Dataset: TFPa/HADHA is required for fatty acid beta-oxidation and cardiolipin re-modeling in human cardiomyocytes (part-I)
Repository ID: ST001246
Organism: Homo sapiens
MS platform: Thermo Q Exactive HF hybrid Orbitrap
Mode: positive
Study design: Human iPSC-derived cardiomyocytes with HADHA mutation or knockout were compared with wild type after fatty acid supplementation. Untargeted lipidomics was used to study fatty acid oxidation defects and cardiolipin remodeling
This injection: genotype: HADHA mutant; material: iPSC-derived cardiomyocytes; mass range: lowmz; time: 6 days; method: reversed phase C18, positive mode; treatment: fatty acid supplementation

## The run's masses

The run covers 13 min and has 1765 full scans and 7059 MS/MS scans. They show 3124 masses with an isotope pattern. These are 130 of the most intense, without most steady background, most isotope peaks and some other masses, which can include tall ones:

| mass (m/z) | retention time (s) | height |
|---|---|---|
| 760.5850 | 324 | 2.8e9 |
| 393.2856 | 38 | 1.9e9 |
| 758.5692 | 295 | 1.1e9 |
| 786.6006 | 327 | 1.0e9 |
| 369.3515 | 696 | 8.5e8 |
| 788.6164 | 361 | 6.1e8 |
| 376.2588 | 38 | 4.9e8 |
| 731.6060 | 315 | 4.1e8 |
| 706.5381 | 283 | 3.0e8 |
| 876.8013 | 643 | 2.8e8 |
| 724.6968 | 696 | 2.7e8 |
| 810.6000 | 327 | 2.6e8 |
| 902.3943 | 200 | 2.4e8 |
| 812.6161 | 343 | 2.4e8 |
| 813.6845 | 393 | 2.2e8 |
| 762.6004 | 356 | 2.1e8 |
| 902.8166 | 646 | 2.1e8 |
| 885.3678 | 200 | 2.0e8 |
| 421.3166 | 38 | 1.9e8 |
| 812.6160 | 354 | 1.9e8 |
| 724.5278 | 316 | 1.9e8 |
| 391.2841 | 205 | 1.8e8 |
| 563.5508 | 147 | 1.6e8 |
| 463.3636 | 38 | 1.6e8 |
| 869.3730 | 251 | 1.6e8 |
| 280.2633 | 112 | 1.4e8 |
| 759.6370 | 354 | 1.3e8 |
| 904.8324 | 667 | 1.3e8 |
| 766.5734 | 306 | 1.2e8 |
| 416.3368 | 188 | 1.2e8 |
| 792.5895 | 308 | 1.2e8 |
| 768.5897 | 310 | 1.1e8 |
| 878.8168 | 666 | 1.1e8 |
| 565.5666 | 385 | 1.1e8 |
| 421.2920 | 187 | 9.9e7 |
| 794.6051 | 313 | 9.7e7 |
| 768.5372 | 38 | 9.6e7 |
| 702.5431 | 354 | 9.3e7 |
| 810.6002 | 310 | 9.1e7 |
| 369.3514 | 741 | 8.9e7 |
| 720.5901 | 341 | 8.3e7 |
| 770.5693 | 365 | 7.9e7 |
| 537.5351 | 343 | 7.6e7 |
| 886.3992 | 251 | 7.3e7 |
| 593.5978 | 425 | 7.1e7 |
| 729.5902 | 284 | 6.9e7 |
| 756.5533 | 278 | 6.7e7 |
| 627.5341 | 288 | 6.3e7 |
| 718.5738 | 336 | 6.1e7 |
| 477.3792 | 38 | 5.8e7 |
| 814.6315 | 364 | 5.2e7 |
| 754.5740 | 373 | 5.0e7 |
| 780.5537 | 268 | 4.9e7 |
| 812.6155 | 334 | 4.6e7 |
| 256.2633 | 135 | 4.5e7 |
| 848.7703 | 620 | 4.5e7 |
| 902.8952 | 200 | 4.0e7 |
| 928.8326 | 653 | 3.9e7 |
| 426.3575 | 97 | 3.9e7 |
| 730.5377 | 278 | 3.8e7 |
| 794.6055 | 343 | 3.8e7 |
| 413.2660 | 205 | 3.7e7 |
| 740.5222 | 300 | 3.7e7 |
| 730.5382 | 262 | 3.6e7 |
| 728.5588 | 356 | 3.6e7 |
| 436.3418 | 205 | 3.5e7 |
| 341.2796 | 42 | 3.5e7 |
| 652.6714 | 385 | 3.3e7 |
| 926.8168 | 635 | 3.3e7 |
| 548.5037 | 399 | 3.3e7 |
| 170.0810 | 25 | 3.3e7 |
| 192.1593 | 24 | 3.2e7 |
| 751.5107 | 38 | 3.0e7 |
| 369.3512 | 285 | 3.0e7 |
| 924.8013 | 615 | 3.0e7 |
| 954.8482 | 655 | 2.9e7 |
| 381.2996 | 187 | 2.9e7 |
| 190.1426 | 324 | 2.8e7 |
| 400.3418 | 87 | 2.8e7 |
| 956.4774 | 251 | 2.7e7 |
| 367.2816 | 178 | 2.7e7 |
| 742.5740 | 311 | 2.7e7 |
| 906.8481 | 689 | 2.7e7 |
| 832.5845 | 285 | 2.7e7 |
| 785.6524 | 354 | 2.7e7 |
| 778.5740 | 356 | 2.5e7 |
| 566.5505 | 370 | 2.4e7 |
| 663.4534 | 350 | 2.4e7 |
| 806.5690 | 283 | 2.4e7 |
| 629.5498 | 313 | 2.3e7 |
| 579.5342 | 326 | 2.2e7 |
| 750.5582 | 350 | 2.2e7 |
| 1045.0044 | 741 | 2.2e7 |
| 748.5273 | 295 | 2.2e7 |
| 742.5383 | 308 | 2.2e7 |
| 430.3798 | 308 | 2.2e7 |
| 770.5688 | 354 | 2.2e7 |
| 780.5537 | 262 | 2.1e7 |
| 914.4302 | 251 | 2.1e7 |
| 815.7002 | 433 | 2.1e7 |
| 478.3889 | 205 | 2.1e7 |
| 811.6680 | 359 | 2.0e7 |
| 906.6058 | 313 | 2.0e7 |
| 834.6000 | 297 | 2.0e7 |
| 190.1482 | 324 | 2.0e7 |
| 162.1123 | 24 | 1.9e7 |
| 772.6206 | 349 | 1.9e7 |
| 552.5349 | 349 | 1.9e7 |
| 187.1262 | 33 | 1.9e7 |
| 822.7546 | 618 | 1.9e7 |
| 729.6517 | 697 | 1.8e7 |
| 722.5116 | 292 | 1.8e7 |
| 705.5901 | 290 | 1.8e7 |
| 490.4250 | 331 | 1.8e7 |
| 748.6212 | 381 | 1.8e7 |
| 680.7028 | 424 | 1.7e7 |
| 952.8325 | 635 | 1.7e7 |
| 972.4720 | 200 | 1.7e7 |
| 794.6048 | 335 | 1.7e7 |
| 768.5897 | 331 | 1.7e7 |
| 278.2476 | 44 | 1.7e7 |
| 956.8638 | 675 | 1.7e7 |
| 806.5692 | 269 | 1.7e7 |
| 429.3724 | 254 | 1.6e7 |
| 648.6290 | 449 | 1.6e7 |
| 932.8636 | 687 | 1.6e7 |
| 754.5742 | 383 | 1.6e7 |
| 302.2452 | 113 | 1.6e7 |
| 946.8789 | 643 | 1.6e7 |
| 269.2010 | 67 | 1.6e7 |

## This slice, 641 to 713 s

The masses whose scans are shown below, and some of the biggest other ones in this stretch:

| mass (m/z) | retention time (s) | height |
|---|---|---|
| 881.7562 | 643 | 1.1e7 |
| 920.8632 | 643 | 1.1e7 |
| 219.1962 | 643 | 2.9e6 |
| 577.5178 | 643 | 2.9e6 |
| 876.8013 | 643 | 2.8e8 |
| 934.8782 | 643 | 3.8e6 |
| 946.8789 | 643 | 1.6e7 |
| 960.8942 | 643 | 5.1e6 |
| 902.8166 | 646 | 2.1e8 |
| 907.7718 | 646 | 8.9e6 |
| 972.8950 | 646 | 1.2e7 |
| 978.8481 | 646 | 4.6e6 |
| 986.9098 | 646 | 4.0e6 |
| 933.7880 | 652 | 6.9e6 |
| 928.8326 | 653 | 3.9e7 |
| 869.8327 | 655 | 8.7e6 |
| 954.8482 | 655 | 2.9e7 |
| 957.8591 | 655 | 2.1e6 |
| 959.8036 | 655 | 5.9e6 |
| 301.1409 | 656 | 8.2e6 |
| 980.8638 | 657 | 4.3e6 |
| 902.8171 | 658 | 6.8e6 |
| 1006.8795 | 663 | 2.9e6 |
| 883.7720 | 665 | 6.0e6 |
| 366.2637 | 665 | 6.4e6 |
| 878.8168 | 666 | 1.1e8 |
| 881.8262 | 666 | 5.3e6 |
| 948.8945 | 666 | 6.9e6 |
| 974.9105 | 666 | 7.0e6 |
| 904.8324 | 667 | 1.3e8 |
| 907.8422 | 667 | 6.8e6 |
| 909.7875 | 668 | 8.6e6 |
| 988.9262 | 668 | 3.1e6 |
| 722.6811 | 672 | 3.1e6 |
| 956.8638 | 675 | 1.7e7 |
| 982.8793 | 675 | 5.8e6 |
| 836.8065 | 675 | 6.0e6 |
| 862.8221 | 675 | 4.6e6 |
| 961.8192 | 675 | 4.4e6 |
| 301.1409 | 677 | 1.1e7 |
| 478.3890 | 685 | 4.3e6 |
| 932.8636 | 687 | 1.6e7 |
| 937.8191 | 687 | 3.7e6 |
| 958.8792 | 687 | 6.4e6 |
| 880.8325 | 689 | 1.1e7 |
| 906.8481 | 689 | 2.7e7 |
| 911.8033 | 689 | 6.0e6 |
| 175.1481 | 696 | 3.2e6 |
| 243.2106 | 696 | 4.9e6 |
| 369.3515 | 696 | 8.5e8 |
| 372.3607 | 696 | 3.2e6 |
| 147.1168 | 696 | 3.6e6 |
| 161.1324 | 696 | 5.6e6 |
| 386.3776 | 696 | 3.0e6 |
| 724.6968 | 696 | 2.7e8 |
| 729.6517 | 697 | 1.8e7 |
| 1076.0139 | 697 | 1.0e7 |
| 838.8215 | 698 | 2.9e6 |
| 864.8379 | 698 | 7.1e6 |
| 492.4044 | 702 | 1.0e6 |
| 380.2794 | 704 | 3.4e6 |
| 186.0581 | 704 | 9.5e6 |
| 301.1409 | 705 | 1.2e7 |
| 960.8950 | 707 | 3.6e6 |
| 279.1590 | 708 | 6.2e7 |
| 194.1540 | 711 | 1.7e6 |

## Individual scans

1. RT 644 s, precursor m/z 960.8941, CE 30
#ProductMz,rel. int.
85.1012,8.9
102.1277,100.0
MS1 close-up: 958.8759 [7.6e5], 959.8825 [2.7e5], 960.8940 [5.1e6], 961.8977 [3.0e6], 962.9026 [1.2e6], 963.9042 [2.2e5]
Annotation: Best ion formula, uncertain: C61H118NO6+. (p = 0.59).
Peak formulas, by exact mass: 85.1012 C6H13+

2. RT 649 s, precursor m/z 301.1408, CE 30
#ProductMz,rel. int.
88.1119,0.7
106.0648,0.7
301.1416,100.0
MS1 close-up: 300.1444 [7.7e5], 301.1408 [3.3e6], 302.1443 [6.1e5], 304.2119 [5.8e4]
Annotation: Composition C16H22NaO4+; not identified further. This ion alone may not settle the call.

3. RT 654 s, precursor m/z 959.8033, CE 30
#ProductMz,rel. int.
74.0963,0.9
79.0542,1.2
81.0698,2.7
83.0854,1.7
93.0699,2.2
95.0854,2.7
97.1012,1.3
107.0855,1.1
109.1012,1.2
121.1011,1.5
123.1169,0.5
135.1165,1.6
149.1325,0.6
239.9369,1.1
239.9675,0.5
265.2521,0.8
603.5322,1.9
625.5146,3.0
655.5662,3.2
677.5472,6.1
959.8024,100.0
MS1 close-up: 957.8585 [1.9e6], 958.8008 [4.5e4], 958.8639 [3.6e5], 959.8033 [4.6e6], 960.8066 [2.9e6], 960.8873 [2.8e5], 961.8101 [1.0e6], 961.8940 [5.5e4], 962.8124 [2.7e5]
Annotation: Ion C61H108NaO6+, likely [M+Na]+ of C61H108O6; structure open. (p = 0.80). Class: Glycerolipids.
Peak formulas, by exact mass: 79.0542 C6H7+; 81.0698 C6H9+; 83.0854 C6H11+; 93.0699 C7H9+; 95.0854 C7H11+; 97.1012 C7H13+; 107.0855 C8H11+; 109.1012 C8H13+; 121.1011 C9H13+; 123.1169 C9H15+; 135.1165 C10H15+; 149.1325 C11H17+; 265.2521 C18H33O+; 603.5322 C37H72NaO4+; 625.5146 C39H70NaO4+; 655.5662 C43H75O4+; 677.5472 C43H74NaO4+; 959.8024 C61H108NaO6+ (precursor)

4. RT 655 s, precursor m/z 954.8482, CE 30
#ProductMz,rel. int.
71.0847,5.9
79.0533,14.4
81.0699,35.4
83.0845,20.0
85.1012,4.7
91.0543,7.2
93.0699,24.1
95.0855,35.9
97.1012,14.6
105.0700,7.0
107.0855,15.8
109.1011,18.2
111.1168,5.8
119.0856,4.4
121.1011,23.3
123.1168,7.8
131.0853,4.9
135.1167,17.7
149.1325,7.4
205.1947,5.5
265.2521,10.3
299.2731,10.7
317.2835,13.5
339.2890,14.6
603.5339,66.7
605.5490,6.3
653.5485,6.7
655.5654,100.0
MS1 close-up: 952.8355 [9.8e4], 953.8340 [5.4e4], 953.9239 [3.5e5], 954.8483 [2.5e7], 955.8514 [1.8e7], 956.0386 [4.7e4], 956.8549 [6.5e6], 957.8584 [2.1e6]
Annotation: Elutes with scan 3, and together they fit one molecule, C61H108O6, as [M+Na]+ there and [M+NH4]+ here. Lipid: TG 58:5 (C61H108O6, [M+NH4]+).
Peak formulas, by exact mass: 71.0847 C5H11+; 79.0533 C6H7+; 81.0699 C6H9+; 83.0845 C6H11+; 85.1012 C6H13+; 91.0543 C7H7+; 93.0699 C7H9+; 95.0855 C7H11+; 97.1012 C7H13+; 105.0700 C8H9+; 107.0855 C8H11+; 109.1011 C8H13+; 111.1168 C8H15+; 119.0856 C9H11+; 121.1011 C9H13+; 123.1168 C9H15+; 131.0853 C10H11+; 135.1167 C10H15+; 149.1325 C11H17+; 205.1947 C15H25+; 265.2521 C18H33O+; 299.2731 C22H35+; 317.2835 C22H37O+; 339.2890 C21H39O3+; 603.5339 C39H71O4+; 605.5490 C39H73O4+; 653.5485 C43H73O4+; 655.5654 C43H75O4+

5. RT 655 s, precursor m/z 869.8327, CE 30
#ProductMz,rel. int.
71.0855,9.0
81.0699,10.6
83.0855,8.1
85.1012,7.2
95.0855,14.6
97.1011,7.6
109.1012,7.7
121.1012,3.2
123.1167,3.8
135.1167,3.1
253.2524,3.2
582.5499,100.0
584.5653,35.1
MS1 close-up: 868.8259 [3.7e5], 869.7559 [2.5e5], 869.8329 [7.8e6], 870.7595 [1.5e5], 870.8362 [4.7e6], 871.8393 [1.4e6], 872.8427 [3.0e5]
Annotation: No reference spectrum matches. Formula: undetermined. Fragments with one fitting formula: 109.1012 C8H13+, 97.1011 C7H13+, 95.0855 C7H11+, 85.1012 C6H13+, 83.0855 C6H11+, 81.0699 C6H9+, 71.0855 C5H11+.

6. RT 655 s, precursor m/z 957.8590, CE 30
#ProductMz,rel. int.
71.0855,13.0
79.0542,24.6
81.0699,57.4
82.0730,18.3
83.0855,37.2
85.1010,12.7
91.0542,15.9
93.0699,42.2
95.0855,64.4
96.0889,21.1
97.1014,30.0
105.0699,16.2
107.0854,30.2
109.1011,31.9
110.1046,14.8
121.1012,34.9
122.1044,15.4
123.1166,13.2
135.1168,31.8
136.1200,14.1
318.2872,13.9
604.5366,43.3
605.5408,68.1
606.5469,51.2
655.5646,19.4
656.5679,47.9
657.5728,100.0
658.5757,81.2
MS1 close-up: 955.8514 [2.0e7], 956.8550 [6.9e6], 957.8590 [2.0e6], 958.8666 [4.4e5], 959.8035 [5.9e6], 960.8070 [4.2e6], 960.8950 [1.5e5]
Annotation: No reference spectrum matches. Formula: undetermined. Fragments with one fitting formula: 135.1168 C10H15+, 123.1166 C9H15+, 121.1012 C9H13+, 109.1011 C8H13+, 107.0854 C8H11+, 105.0699 C8H9+, 97.1014 C7H13+, 95.0855 C7H11+, 93.0699 C7H9+, 91.0542 C7H7+, 85.1010 C6H13+, 83.0855 C6H11+, 81.0699 C6H9+, 79.0542 C6H7+, 71.0855 C5H11+. Commonly read as 91.0542 (benzyl or tropylium), though other structures fit.

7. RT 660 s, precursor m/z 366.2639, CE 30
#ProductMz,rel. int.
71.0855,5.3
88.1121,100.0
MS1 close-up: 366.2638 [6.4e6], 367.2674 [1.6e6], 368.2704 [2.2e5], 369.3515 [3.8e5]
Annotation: Best ion formula, uncertain: C21H36NO4+. (p = 0.72).
Peak formulas, by exact mass: 71.0855 C5H11+; 88.1121 C5H14N+

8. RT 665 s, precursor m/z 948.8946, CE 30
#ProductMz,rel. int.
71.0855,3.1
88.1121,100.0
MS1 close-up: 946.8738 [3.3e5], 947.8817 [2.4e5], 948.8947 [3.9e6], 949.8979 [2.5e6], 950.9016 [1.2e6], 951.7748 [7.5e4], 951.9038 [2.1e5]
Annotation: Best ion formula, uncertain: C60H118NO6+. (p = 0.89)

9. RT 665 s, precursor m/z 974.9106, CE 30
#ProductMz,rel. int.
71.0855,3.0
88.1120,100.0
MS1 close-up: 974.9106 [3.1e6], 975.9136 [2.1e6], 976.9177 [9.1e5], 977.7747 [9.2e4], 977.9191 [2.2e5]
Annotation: Best ion formula, uncertain: C62H120NO6+. (p = 0.75) Class: Glycerolipids.

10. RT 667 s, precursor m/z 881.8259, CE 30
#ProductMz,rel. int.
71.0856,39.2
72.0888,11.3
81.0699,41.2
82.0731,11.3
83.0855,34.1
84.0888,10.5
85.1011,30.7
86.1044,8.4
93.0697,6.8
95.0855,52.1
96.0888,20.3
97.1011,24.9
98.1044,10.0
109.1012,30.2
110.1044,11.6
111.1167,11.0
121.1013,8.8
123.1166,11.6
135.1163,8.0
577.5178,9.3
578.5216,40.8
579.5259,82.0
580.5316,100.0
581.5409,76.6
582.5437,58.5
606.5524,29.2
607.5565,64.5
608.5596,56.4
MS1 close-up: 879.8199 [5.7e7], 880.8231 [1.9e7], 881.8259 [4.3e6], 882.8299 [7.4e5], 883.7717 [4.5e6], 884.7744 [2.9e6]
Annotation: Best ion formula, uncertain: C54H109N2O6+. This ion alone may not settle the call.

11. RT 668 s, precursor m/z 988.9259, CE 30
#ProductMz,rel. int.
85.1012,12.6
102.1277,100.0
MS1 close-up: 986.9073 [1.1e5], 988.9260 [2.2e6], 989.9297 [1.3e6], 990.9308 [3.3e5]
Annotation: Best ion formula, uncertain: C63H122NO6+. (p = 0.84). Class: Glycerolipids.
Peak formulas, by exact mass: 85.1012 C6H13+

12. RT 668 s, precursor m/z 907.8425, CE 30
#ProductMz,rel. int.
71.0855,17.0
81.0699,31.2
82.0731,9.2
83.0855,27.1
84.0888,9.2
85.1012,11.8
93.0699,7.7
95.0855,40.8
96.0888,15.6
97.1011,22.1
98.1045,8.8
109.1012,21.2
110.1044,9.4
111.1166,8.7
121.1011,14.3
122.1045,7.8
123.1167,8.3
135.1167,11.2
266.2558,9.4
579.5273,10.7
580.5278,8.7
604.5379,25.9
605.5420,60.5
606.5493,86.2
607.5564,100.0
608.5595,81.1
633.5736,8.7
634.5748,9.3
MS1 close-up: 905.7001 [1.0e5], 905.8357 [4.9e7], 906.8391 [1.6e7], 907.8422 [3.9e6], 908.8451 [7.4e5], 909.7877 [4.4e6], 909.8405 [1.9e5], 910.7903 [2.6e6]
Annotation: Composition C56H111N2O6+; not identified further. This ion alone may not settle the call. (p = 0.98).
Peak formulas, by exact mass: 71.0855 C5H11+; 81.0699 C6H9+; 83.0855 C6H11+; 85.1012 C6H13+; 93.0699 C7H9+; 95.0855 C7H11+; 97.1011 C7H13+; 109.1012 C8H13+; 111.1166 C8H15+; 121.1011 C9H13+; 123.1167 C9H15+; 135.1167 C10H15+; 608.5595 C38H74NO4+; 634.5748 C40H76NO4+

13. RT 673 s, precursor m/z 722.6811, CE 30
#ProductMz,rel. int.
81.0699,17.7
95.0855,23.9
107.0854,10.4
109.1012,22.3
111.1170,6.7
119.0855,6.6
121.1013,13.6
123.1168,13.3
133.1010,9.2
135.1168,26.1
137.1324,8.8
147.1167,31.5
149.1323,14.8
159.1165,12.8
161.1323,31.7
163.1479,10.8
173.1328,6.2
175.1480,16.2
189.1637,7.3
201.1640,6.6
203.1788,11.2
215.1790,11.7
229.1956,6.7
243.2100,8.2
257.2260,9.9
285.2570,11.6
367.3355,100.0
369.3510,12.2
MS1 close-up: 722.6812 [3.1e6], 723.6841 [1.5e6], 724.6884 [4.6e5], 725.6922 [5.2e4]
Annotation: Tentatively the lipid CE 22:2 (C49H84O2, [M+NH4]+). (p = 0.96).
Peak formulas, by exact mass: 81.0699 C6H9+; 95.0855 C7H11+; 107.0854 C8H11+; 109.1012 C8H13+; 111.1170 C8H15+; 119.0855 C9H11+; 121.1013 C9H13+; 123.1168 C9H15+; 133.1010 C10H13+; 135.1168 C10H15+; 137.1324 C10H17+; 147.1167 C11H15+; 149.1323 C11H17+; 159.1165 C12H15+; 161.1323 C12H17+; 163.1479 C12H19+; 173.1328 C13H17+; 175.1480 C13H19+; 189.1637 C14H21+; 201.1640 C15H21+; 203.1788 C15H23+; 215.1790 C16H23+; 229.1956 C17H25+; 243.2100 C18H27+; 257.2260 C19H29+; 285.2570 C21H33+; 367.3355 C27H43+; 369.3510 C27H45+

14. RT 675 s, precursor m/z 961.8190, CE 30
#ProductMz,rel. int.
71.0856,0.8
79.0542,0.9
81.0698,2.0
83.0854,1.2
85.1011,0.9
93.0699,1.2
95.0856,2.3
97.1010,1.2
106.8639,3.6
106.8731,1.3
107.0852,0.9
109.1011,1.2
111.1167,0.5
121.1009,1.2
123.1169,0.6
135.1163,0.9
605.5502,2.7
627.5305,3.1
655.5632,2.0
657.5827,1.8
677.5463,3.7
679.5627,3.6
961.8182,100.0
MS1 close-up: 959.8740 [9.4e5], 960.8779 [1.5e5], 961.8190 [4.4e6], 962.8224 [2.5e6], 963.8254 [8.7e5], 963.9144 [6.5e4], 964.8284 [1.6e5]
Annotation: Best ion formula, uncertain: C61H110NaO6+.
Peak formulas, by exact mass: 71.0856 C5H11+; 79.0542 C6H7+; 81.0698 C6H9+; 83.0854 C6H11+; 85.1011 C6H13+; 93.0699 C7H9+; 95.0856 C7H11+; 97.1010 C7H13+; 107.0852 C8H11+; 109.1011 C8H13+; 111.1167 C8H15+; 121.1009 C9H13+; 123.1169 C9H15+; 135.1163 C10H15+; 605.5502 C39H73O4+; 627.5305 C39H72NaO4+; 655.5632 C41H76NaO4+; 657.5827 C43H77O4+; 677.5463 C43H74NaO4+; 679.5627 C43H76NaO4+; 961.8182 C61H110NaO6+ (precursor)

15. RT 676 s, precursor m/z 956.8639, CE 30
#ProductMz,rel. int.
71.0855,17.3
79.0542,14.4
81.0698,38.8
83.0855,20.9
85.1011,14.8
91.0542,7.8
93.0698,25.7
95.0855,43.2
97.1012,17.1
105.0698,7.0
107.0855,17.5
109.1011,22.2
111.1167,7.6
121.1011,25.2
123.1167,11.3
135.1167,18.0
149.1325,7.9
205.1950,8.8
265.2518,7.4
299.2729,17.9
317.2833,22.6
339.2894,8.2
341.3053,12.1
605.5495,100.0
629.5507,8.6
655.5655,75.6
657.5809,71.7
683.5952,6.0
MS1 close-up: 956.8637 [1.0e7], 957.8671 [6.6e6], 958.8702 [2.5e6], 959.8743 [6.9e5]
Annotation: triacylglycerol; TG 58:4; C61H110O6; [M+NH4]+.
Peak formulas, by exact mass: 71.0855 C5H11+; 79.0542 C6H7+; 81.0698 C6H9+; 83.0855 C6H11+; 85.1011 C6H13+; 91.0542 C7H7+; 93.0698 C7H9+; 95.0855 C7H11+; 97.1012 C7H13+; 105.0698 C8H9+; 107.0855 C8H11+; 109.1011 C8H13+; 111.1167 C8H15+; 121.1011 C9H13+; 123.1167 C9H15+; 135.1167 C10H15+; 149.1325 C11H17+; 205.1950 C15H25+; 265.2518 C18H33O+; 299.2729 C22H35+; 317.2833 C22H37O+; 339.2894 C21H39O3+; 341.3053 C21H41O3+; 605.5495 C39H73O4+; 629.5507 C41H73O4+; 655.5655 C43H75O4+; 657.5809 C43H77O4+; 683.5952 C45H79O4+

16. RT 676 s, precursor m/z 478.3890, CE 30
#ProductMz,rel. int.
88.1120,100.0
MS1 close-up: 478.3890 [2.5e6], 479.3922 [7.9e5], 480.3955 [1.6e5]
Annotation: Best ion formula, uncertain: C29H52NO4+. (p = 0.81).
Peak formulas, by exact mass: 88.1120 C5H14N+

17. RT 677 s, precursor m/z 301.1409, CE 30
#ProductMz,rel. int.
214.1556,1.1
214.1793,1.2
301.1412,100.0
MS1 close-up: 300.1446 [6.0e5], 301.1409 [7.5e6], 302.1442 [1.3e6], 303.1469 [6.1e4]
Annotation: Composition C16H22NaO4+; not identified further. This ion alone may not settle the call.

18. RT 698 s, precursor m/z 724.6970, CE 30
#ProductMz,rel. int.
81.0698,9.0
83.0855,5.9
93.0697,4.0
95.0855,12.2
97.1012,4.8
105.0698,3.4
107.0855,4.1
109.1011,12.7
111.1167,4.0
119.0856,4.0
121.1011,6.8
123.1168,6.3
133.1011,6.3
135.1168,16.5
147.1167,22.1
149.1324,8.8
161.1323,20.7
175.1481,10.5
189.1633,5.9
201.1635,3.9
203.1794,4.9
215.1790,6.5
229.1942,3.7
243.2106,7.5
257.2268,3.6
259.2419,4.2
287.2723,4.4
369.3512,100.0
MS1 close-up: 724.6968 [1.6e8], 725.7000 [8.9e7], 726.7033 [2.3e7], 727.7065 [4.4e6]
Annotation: cholesteryl ester; CE 22:1; C49H86O2; [M+NH4]+.
Peak formulas, by exact mass: 81.0698 C6H9+; 83.0855 C6H11+; 93.0697 C7H9+; 95.0855 C7H11+; 97.1012 C7H13+; 107.0855 C8H11+; 109.1011 C8H13+; 121.1011 C9H13+; 123.1168 C9H15+; 133.1011 C10H13+; 135.1168 C10H15+; 147.1167 C11H15+; 149.1324 C11H17+; 161.1323 C12H17+; 175.1481 C13H19+; 189.1633 C14H21+; 203.1794 C15H23+; 215.1790 C16H23+; 243.2106 C18H27+; 259.2419 C19H31+; 287.2723 C21H35+; 369.3512 C27H45+

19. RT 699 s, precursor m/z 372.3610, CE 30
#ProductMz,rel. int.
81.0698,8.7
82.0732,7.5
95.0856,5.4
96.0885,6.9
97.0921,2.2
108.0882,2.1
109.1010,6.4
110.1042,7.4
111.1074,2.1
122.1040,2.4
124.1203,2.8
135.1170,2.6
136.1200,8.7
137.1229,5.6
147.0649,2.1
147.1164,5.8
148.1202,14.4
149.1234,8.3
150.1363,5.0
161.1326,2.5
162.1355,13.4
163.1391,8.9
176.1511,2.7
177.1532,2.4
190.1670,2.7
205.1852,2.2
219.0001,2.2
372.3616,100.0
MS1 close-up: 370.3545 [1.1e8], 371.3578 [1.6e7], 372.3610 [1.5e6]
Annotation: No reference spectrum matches. Formula: undetermined. Fragments with one fitting formula: 161.1326 C12H17+, 147.1164 C11H15+, 147.0649 C6H11O4+, 135.1170 C10H15+, 109.1010 C8H13+, 95.0856 C7H11+, 81.0698 C6H9+.

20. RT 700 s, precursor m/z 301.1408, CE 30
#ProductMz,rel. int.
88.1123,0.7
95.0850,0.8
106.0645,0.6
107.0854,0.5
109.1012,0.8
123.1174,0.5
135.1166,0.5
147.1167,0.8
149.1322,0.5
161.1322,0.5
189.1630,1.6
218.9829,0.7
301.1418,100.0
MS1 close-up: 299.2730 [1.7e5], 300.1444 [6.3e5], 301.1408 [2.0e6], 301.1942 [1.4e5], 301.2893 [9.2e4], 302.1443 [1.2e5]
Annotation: [M+Na]+ of C16H22O4; a weak lead is Dibutyl phthalate, CCCCOC(=O)c1ccccc1C(=O)OCCCC or something close to it. (p = 0.54). Class: Benzene and substituted derivatives. This ion alone may not settle the call.
Peak formulas, by exact mass: 95.0850 C7H11+; 107.0854 C8H11+ (C8H11NaO4 lost); 109.1012 C8H13+ (C8H9NaO4 lost); 123.1174 C9H15+ (C7H7NaO4 lost); 135.1166 C10H15+ (C6H7NaO4 lost); 147.1167 C11H15+ (C5H7NaO4 lost); 149.1322 C11H17+ (C5H5NaO4 lost); 161.1322 C12H17+ (C4H5NaO4 lost); 189.1630 C14H21+ (C2HNaO4 lost); 301.1418 C16H22NaO4+ (precursor)

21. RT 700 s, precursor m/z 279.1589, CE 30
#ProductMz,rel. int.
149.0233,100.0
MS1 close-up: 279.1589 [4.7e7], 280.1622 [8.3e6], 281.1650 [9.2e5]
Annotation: [M+H]+ of C16H22O4; a weak lead is Dibutyl phthalate, CCCCOC(=O)c1ccccc1C(=O)OCCCC or something close to it. (p = 0.57).
Peak formulas, by exact mass: 149.0233 C8H5O3+ (C8H18O lost)
Chance of each structure for C16H22O4 [M+H]+: 44% Dibutyl phthalate, CCCCOC(=O)c1ccccc1C(=O)OCCCC; 6% Diisobutyl phthalate, CC(C)COC(=O)c1ccccc1C(=O)OCC(C)C; 5% Octyl hydrogen phthalate, CCCCCCCCOC(=O)c1ccccc1C(=O)O; 45% something else

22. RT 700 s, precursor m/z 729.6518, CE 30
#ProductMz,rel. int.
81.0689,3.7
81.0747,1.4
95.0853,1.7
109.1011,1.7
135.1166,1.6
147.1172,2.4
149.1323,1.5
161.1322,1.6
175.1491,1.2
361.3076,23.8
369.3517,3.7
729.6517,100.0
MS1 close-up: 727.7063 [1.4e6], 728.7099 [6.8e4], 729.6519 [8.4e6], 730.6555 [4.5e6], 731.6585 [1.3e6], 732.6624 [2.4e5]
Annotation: Comes out with scan 18, and the two masses fit one molecule, C49H86O2, as [M+NH4]+ there and [M+Na]+ here. Tentatively the lipid CE 22:1 (C49H86O2, [M+Na]+). (p = 0.69).
Peak formulas, by exact mass: 81.0689 C6H9+; 95.0853 C7H11+; 109.1011 C8H13+; 135.1166 C10H15+; 147.1172 C11H15+; 149.1323 C11H17+; 161.1322 C12H17+; 361.3076 C22H42NaO2+; 369.3517 C27H45+; 729.6517 C49H86NaO2+ (precursor)

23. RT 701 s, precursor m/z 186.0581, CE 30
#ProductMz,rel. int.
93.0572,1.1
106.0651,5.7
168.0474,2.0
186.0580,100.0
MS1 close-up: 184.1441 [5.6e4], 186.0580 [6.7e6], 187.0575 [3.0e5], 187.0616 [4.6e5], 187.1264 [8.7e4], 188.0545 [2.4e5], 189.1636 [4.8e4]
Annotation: Best ion formula, uncertain: C8H12NO2S+. The call may need more than this one scan. (p = 0.81).
Peak formulas, by exact mass: 93.0572 C6H7N+•; 106.0651 C7H8N+ (CH4O2S lost); 168.0474 C8H10NOS+ (H2O lost); 186.0580 C8H12NO2S+ (precursor)

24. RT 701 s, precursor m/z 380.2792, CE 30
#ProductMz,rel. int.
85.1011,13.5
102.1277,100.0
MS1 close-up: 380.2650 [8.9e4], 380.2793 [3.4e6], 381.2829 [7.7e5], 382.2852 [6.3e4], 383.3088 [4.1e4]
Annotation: Best ion formula, uncertain: C22H38NO4+. (p = 0.82).
Peak formulas, by exact mass: 85.1011 C6H13+; 102.1277 C6H16N+

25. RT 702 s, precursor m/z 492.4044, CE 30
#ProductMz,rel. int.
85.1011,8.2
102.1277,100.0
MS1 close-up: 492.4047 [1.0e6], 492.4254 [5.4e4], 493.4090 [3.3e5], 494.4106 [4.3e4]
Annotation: Best ion formula, uncertain: C30H54NO4+. (p = 0.64).
Peak formulas, by exact mass: 85.1011 C6H13+; 102.1277 C6H16N+

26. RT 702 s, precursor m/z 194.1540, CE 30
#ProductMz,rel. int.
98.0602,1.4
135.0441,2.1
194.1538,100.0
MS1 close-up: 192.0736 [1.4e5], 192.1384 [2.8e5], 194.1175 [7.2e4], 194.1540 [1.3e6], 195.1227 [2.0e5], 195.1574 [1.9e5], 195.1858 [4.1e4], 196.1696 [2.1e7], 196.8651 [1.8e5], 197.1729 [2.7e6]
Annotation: Best ion formula, uncertain: C12H20NO+.

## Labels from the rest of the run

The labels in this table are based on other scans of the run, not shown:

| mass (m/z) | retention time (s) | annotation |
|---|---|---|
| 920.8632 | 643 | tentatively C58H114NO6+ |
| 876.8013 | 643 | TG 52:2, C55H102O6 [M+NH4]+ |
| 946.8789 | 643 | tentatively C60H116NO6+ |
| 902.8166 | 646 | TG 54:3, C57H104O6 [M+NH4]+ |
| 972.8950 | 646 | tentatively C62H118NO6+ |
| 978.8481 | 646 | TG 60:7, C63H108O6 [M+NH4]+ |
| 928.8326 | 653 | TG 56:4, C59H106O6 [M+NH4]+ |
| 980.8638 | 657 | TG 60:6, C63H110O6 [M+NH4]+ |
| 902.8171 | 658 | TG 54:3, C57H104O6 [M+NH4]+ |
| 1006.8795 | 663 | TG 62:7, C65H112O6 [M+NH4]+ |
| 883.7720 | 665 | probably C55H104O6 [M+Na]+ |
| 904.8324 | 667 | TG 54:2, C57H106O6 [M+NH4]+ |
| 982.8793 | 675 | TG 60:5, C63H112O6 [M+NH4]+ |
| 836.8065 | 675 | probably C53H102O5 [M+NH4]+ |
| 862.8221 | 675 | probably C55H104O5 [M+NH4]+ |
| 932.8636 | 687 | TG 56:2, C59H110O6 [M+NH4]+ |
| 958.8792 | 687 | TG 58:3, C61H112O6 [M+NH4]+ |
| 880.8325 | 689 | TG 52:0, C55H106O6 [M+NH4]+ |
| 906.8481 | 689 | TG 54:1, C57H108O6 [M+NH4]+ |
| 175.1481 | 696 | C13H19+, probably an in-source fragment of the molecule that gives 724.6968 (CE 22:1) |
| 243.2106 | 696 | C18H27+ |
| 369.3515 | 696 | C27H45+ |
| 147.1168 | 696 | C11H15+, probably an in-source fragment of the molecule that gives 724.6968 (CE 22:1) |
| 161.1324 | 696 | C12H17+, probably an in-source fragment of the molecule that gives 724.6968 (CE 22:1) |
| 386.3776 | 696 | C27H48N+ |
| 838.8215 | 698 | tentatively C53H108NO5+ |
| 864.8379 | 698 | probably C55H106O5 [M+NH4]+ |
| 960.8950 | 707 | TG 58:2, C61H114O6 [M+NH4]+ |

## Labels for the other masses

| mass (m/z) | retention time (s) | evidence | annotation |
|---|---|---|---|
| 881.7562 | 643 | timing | probably [M+Na]+ of the molecule that gives 876.8013 (TG 52:2) |
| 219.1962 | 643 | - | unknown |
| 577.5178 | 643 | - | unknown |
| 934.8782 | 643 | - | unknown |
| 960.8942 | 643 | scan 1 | tentatively C61H118NO6+ |
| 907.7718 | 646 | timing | probably [M+Na]+ of the molecule that gives 902.8166 (TG 54:3) |
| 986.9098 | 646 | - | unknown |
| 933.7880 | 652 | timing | probably [M+Na]+ of the molecule that gives 928.8326 (TG 56:4) |
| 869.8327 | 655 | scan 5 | unknown |
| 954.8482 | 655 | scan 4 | TG 58:5, C61H108O6 [M+NH4]+ |
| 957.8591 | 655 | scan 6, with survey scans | probably an isotope peak of 954.8482 |
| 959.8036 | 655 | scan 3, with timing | probably [M+Na]+ of the molecule that gives 954.8482 (TG 58:5) |
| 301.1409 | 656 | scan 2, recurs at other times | probably C16H22NaO4+ (perhaps background, or a peak's tail) |
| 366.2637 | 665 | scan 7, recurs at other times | tentatively C21H36NO4+ (perhaps background, or a peak's tail) |
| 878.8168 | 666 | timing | probably [M+NH4]+ of the molecule that gives 883.7720 (C55H104O6) |
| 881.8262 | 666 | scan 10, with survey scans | probably an isotope peak of 878.8168, and not the ion that its scan alone suggests |
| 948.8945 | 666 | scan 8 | tentatively C60H118NO6+ |
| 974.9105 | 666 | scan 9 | tentatively C62H120NO6+ |
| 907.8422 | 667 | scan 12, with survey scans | probably an isotope peak of 904.8324, and not the ion that its scan alone suggests |
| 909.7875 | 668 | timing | probably [M+Na]+ of the molecule that gives 904.8324 (TG 54:2) |
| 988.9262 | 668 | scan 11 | tentatively C63H122NO6+ |
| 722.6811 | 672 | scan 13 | tentatively CE 22:2, C49H84O2 [M+NH4]+ |
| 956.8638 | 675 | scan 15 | TG 58:4, C61H110O6 [M+NH4]+ |
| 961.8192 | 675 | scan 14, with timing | probably [M+Na]+ of the molecule that gives 956.8638 (TG 58:4) |
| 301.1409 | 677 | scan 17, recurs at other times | probably C16H22NaO4+ (perhaps background, or a peak's tail) |
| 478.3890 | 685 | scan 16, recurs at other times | tentatively C29H52NO4+ (perhaps background, or a peak's tail) |
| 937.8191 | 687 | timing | probably [M+Na]+ of the molecule that gives 932.8636 (TG 56:2) |
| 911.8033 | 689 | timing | probably [M+Na]+ of the molecule that gives 906.8481 (TG 54:1) |
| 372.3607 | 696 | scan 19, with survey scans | probably an isotope peak of 369.3515 |
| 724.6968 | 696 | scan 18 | CE 22:1, C49H86O2 [M+NH4]+ |
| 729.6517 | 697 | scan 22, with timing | probably [M+Na]+ of the molecule that gives 724.6968 (CE 22:1) |
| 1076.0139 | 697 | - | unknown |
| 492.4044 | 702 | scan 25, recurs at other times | tentatively C30H54NO4+ (perhaps background, or a peak's tail) |
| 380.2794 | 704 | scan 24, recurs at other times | tentatively C22H38NO4+ (perhaps background, or a peak's tail) |
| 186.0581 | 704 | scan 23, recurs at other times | tentatively C8H12NO2S+ (perhaps background, or a peak's tail) |
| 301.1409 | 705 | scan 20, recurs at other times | tentatively Dibutyl phthalate or an isomer, C16H22O4 [M+Na]+, usually a lab contaminant (perhaps background, or a peak's tail) |
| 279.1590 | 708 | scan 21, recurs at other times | tentatively Dibutyl phthalate or an isomer, C16H22O4 [M+H]+, usually a lab contaminant (perhaps background, or a peak's tail) |
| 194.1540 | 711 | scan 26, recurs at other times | tentatively C12H20NO+ (perhaps background, or a peak's tail) |

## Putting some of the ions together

- At 643 s, 2 masses probably come from one molecule, TG 52:2 (C55H102O6): 876.8013 [M+NH4]+ and 881.7562 [M+Na]+.
- At 646 s, 2 masses probably come from one molecule, TG 54:3 (C57H104O6): 902.8166 [M+NH4]+ and 907.7718 [M+Na]+.
- At 653 s, 2 masses probably come from one molecule, TG 56:4 (C59H106O6): 928.8326 [M+NH4]+ and 933.7880 [M+Na]+.
- At 655 s, 2 masses probably come from one molecule, TG 58:5 (C61H108O6): 954.8482 [M+NH4]+ and 959.8036 [M+Na]+.
- At 665 s, 2 masses probably come from one molecule, C55H104O6: 883.7720 [M+Na]+ and 878.8168 [M+NH4]+.
- At 667 s, 2 masses probably come from one molecule, TG 54:2 (C57H106O6): 904.8324 [M+NH4]+ and 909.7875 [M+Na]+.
- At 675 s, 2 masses probably come from one molecule, TG 58:4 (C61H110O6): 956.8638 [M+NH4]+ and 961.8192 [M+Na]+.
- At 687 s, 2 masses probably come from one molecule, TG 56:2 (C59H110O6): 932.8636 [M+NH4]+ and 937.8191 [M+Na]+.
- At 689 s, 2 masses probably come from one molecule, TG 54:1 (C57H108O6): 906.8481 [M+NH4]+ and 911.8033 [M+Na]+.
- At 696 s, 5 masses probably come from one molecule, CE 22:1 (C49H86O2): 724.6968 [M+NH4]+, 729.6517 [M+Na]+, 147.1168 fragment, 161.1324 fragment and 175.1481 fragment.